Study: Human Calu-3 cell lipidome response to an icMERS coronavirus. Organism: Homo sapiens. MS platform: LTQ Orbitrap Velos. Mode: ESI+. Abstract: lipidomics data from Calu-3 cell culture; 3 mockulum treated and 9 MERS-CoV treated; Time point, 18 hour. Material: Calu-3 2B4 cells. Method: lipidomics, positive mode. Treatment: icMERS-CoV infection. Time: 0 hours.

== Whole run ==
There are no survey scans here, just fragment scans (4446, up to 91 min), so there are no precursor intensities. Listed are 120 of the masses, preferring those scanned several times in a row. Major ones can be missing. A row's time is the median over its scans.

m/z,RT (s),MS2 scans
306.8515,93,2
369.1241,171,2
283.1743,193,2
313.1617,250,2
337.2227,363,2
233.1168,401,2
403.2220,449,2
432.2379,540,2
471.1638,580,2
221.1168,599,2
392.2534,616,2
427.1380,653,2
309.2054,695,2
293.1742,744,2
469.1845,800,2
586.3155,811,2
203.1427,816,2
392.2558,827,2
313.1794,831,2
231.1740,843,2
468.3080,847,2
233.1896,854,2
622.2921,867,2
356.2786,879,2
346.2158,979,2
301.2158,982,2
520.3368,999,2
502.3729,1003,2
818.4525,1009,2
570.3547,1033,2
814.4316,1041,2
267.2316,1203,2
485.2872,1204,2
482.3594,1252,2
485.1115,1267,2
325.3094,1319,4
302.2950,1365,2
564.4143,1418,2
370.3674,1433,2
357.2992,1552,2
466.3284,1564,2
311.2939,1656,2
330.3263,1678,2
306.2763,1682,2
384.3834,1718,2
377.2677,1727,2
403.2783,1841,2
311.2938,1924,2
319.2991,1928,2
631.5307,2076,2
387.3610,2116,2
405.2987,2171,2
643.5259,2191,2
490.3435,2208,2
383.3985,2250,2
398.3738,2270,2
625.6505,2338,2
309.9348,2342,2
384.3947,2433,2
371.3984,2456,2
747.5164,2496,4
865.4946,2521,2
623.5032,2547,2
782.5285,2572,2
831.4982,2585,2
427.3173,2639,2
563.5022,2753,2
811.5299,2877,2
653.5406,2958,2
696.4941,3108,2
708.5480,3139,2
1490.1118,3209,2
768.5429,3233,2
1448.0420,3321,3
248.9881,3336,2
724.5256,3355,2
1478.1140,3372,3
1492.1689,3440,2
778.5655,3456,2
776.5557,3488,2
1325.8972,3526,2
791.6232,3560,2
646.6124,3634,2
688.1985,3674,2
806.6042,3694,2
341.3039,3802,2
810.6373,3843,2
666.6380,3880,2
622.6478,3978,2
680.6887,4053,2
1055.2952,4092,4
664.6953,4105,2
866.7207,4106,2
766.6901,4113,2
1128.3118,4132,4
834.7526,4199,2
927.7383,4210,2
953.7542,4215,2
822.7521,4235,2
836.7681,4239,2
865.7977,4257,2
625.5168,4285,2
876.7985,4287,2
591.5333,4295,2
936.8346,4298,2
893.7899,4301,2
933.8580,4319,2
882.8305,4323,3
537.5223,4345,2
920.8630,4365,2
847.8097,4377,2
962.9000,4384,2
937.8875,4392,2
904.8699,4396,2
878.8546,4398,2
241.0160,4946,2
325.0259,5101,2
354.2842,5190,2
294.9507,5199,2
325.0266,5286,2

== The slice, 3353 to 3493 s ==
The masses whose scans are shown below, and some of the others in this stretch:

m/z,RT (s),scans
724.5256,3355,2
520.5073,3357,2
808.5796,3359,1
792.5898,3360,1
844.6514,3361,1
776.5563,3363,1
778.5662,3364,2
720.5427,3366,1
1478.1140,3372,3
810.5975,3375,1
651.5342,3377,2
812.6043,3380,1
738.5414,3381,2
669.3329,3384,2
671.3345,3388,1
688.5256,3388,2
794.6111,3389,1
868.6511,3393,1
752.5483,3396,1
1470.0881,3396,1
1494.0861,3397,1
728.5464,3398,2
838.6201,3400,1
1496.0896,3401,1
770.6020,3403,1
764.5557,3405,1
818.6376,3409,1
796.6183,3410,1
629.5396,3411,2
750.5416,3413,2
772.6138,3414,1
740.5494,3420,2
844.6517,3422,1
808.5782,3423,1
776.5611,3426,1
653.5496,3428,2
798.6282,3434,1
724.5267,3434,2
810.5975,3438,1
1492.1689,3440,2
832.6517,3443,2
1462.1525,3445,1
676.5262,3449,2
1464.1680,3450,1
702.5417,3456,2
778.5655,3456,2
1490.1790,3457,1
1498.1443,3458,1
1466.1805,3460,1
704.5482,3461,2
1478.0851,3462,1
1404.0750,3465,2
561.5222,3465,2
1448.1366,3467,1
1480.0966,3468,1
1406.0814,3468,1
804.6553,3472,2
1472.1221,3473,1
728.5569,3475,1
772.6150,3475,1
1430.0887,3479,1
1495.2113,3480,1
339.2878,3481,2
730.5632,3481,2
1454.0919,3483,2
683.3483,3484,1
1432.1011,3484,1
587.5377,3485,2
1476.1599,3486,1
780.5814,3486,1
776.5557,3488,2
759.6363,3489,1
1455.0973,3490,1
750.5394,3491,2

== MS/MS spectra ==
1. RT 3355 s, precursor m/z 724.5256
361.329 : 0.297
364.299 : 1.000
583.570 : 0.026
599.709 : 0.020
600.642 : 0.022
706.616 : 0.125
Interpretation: Probably PE 36:3, C41H76NO8P, as [M+H-H2O]+. This scan alone may not settle the call.
Fragment ions:
  364.299 C26H38N+
  361.329 C21H45O4+

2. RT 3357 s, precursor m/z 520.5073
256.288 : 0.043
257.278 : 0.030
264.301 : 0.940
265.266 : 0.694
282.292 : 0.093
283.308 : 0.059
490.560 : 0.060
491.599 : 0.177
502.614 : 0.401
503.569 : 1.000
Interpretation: Composition C34H66NO2+; not identified further. This scan alone may not settle the call. Much of the strong signal is not assigned to this ion.

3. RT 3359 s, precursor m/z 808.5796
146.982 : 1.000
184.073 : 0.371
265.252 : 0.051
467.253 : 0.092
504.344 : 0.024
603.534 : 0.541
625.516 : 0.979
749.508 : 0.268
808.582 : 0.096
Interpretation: Best ion formula, uncertain: C44H84NNaO8P+. Class: Glycerophospholipids.
Fragment ions:
  808.582 C44H84NNaO8P+ precursor
  749.508 C41H75NaO8P+ (C3H9N lost)
  603.534 C39H71O4+
  467.253 C23H41NaO6P+
  265.252 C18H33O+
  146.982 C2H5NaO4P+

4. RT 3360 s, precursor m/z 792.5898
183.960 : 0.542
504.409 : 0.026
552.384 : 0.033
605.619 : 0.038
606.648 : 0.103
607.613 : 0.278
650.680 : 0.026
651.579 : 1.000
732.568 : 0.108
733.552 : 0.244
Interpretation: Best ion formula, uncertain: C46H83NO7P+. This scan alone may not settle the call.

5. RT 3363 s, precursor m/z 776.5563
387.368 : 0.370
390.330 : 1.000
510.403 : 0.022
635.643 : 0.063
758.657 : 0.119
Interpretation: Best ion formula, uncertain: C45H79NO7P+. This scan alone may not settle the call.

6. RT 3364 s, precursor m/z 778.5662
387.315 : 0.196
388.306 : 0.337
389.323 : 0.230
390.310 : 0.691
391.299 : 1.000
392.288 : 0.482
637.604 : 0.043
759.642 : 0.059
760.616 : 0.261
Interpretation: Best ion formula, uncertain: C45H79NO7P+. The selected precursor is its M+2 isotope peak.

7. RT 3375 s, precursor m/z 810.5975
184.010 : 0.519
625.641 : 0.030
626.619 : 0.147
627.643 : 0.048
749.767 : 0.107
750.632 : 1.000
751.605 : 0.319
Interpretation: Best ion formula, uncertain: C46H85NO8P+. Much of the strong signal is not assigned to this ion.

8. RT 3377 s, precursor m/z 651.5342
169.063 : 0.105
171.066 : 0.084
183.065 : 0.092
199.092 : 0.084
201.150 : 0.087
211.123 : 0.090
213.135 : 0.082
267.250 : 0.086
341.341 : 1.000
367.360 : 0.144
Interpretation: Likely formula C43H72O5 ([M+H-H2O]+, ion C43H71O4+). This scan alone may not settle the call.
Fragment ions:
  341.341 C22H45O2+
  183.065 C9H11O4+
  171.066 C8H11O4+

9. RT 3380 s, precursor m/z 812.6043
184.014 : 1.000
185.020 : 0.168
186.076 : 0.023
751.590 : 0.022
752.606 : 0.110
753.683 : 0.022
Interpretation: Best ion formula, uncertain: C46H85NO8P+. The selected precursor is its M+2 isotope peak.

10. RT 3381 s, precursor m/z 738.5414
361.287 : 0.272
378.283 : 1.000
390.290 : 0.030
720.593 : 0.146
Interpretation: Best ion formula, uncertain: C42H77NO7P+.

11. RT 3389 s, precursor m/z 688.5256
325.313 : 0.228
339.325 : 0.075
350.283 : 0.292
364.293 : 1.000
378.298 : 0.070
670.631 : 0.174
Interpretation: Composition C38H75NO7P+; not identified further. This scan alone may not settle the call. Much of the strong signal is not assigned to this ion.

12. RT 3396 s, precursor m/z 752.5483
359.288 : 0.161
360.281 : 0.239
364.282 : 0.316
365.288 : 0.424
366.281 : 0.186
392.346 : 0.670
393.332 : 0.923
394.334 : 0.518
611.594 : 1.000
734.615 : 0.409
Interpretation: Best ion formula, uncertain: C43H77NO7P+. The selected precursor is its M+2 isotope peak.

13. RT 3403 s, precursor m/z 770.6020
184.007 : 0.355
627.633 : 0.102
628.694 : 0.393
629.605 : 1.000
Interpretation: Best ion formula, uncertain: C44H85NO7P+. This scan alone may not settle the call.

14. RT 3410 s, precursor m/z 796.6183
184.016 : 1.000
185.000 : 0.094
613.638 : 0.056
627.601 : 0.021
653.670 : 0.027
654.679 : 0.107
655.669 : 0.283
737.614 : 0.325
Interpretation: Best ion formula, uncertain: C46H87NO7P+.
Fragment ions:
  185.000 C7H6O4P+
  184.016 C7H7NO3P+

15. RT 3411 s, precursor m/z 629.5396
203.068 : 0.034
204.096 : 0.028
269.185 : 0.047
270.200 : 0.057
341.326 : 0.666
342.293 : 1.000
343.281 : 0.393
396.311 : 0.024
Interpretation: Best ion formula, uncertain: C41H71O4+. The selected precursor is its M+2 isotope peak.

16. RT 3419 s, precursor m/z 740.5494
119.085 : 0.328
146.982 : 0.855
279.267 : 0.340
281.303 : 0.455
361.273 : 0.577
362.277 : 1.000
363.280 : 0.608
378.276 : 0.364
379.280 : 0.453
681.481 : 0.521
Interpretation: By mass alone: 119.085 C9H11+.

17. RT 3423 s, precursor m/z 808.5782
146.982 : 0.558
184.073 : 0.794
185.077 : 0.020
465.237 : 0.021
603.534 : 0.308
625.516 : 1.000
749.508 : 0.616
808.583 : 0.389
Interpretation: Best ion formula, uncertain: C44H84NNaO8P+.
Fragment ions:
  808.583 C44H84NNaO8P+ precursor
  749.508 C41H75NaO8P+ (C3H9N lost)
  603.534 C39H71O4+
  146.982 C2H5NaO4P+

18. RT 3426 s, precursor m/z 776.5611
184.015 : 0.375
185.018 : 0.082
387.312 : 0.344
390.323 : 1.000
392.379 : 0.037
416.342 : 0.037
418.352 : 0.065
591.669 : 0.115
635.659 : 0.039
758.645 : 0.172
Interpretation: Best ion formula, uncertain: C45H79NO7P+. This scan alone may not settle the call.

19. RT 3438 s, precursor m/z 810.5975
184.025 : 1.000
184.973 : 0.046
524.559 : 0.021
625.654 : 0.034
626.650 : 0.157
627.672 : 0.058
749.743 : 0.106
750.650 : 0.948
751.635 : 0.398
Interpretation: Best ion formula, uncertain: C46H85NO8P+. This scan alone may not settle the call.

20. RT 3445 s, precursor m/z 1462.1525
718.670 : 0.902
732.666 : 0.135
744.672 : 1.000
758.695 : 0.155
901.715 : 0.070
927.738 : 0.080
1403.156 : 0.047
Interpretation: Best ion formula, uncertain: C80H164N2NaO14P2+. This ion alone may not settle the call. Much of the strong signal is not assigned to this ion.

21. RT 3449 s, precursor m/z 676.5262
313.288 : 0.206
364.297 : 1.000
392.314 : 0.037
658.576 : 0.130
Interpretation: [M+H]+ of PE O-32:1, C37H74NO7P. This scan alone may not settle the call.
Fragment ions:
  364.297 C19H43NO3P+
  313.288 C23H37+

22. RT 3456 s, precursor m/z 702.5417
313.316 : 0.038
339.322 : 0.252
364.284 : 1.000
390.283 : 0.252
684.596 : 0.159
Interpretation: Composition C39H77NO7P+; not identified further. Class: Glycerophospholipids. This scan alone may not settle the call.
Fragment ions:
  364.284 C22H38NO3+

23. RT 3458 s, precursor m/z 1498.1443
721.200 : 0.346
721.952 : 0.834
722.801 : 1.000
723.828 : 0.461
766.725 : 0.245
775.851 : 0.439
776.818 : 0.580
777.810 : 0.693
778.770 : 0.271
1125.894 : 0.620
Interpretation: Best ion formula, uncertain: C82H164NO17P2+. The selected precursor is its M+1 isotope peak.

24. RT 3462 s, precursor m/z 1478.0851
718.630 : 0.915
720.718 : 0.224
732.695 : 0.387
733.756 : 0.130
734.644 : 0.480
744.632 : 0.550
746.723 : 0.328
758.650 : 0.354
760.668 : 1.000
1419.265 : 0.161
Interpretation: Best ion formula, uncertain: C82H156N2NaO14P2+. This ion alone may not settle the call. Much of the strong signal is not assigned to this ion.

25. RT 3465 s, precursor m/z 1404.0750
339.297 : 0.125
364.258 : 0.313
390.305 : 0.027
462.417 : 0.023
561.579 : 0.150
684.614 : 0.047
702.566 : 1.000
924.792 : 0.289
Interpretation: Composition C78H153N2O14P2+; not identified further. This ion alone may not settle the call. Much of the strong signal is not assigned to this ion.

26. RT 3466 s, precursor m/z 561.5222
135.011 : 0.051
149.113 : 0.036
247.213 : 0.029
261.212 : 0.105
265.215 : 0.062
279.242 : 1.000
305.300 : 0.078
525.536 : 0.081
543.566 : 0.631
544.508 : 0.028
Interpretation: Best ion formula, uncertain: C37H69O3+. This scan alone may not settle the call. Much of the strong signal is not assigned to this ion.

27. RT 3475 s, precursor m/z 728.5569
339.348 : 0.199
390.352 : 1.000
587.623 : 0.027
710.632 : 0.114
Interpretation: Best ion formula, uncertain: C41H79NO7P+. This scan alone may not settle the call.

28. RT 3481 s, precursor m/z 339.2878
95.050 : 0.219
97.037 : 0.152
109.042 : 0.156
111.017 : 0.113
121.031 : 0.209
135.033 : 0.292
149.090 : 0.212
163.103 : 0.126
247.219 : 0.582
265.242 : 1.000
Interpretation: Composition C21H39O3+; not identified further. This scan alone may not settle the call.

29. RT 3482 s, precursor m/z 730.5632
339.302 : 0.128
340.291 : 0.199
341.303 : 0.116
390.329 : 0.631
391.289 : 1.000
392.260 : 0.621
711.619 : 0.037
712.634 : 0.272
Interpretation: Best ion formula, uncertain: C41H79NO7P+. The selected precursor is its M+2 isotope peak.

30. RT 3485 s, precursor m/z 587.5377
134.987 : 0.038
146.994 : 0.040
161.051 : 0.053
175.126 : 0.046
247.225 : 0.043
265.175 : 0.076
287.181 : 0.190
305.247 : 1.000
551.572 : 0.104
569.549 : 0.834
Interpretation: Best ion formula, uncertain: C39H71O3+. This scan alone may not settle the call.

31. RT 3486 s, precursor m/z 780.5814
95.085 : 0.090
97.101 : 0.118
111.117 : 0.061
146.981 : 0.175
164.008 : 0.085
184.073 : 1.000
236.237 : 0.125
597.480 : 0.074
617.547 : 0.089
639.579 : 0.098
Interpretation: By mass alone: 111.117 C8H15+, 97.101 C7H13+, 95.085 C7H11+.

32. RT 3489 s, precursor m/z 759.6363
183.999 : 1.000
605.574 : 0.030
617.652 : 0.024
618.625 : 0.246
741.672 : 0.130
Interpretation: Probably PE-Cer 41:1;O2, C43H87N2O6P, as [M+H]+.
Fragment ions:
  183.999 C3H7NO6P+

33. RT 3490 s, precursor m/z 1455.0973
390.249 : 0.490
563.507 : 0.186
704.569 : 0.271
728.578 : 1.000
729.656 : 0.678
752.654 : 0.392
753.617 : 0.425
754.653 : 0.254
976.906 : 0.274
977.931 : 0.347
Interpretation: Best ion formula, uncertain: C79H158NO17P2+. Much of the strong signal is not assigned to this ion.

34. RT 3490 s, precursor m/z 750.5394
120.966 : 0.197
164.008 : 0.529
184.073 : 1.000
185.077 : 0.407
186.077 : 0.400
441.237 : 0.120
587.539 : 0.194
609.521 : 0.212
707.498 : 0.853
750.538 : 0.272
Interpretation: Composition C41H78NNaO7P+; not identified further. This scan alone may not settle the call.
Fragment ions:
  750.538 C41H78NNaO7P+ precursor
  707.498 C39H73NaO7P+ (C2H5N lost)
  441.237 C21H39NaO6P+
  164.008 C2H8NNaO4P+

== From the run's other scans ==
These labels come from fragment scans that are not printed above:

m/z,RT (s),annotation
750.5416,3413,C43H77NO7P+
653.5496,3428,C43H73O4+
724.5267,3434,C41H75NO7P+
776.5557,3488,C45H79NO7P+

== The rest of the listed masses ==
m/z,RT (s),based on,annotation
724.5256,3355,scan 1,"likely PE 36:3, C41H76NO8P [M+H-H2O]+"
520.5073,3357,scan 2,probably C34H66NO2+ (the spectrum may be mixed)
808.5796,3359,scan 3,tentatively C44H84NNaO8P+
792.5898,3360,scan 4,tentatively C46H83NO7P+
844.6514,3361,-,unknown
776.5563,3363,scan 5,tentatively C45H79NO7P+
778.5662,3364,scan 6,perhaps an isotope peak of C45H79NO7P+
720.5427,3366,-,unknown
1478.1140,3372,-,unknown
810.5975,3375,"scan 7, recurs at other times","tentatively C46H85NO8P+ (the spectrum may be mixed) (perhaps background, or a peak's tail)"
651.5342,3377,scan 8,probably C43H72O5 [M+H-H2O]+
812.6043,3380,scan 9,perhaps an isotope peak of C46H85NO8P+
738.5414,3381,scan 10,tentatively C42H77NO7P+
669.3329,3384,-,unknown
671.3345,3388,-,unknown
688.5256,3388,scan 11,probably C38H75NO7P+ (the spectrum may be mixed)
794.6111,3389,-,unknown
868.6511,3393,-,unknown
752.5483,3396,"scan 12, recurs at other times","perhaps an isotope peak of C43H77NO7P+ (perhaps background, or a peak's tail)"
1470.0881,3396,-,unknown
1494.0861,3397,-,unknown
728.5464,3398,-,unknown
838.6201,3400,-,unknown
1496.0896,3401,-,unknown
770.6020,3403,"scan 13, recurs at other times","tentatively C44H85NO7P+ (perhaps background, or a peak's tail)"
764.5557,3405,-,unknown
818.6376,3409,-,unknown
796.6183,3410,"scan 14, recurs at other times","tentatively C46H87NO7P+ (perhaps background, or a peak's tail)"
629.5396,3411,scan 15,perhaps an isotope peak of C41H71O4+
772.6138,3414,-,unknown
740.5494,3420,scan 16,unknown
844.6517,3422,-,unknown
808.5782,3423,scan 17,tentatively C44H84NNaO8P+
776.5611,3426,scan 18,tentatively C45H79NO7P+
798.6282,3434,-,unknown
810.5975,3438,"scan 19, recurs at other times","tentatively C46H85NO8P+ (perhaps background, or a peak's tail)"
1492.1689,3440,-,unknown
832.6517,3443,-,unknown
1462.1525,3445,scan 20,tentatively C80H164N2NaO14P2+ (the spectrum may be mixed)
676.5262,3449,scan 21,"likely PE O-32:1, C37H74NO7P [M+H]+"
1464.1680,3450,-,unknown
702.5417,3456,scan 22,probably C39H77NO7P+
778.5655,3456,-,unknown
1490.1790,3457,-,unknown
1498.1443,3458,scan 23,perhaps an isotope peak of C82H164NO17P2+
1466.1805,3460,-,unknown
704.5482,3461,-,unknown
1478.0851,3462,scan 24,tentatively C82H156N2NaO14P2+ (the spectrum may be mixed)
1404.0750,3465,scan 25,probably C78H153N2O14P2+ (the spectrum may be mixed)
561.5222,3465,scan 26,tentatively C37H69O3+ (the spectrum may be mixed)
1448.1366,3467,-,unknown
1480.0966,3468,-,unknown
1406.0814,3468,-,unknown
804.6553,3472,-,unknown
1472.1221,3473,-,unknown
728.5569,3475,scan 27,tentatively C41H79NO7P+
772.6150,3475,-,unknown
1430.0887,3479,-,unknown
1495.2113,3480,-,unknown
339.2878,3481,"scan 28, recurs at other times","probably C21H39O3+ (perhaps background, or a peak's tail)"
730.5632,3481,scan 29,perhaps an isotope peak of C41H79NO7P+
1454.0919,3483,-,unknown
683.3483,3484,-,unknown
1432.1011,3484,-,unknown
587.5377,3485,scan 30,tentatively C39H71O3+
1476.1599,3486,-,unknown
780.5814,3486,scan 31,unknown
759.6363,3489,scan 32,"likely PE-Cer 41:1;O2, C43H87N2O6P [M+H]+"
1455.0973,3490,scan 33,tentatively C79H158NO17P2+ (the spectrum may be mixed)
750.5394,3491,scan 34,probably C41H78NNaO7P+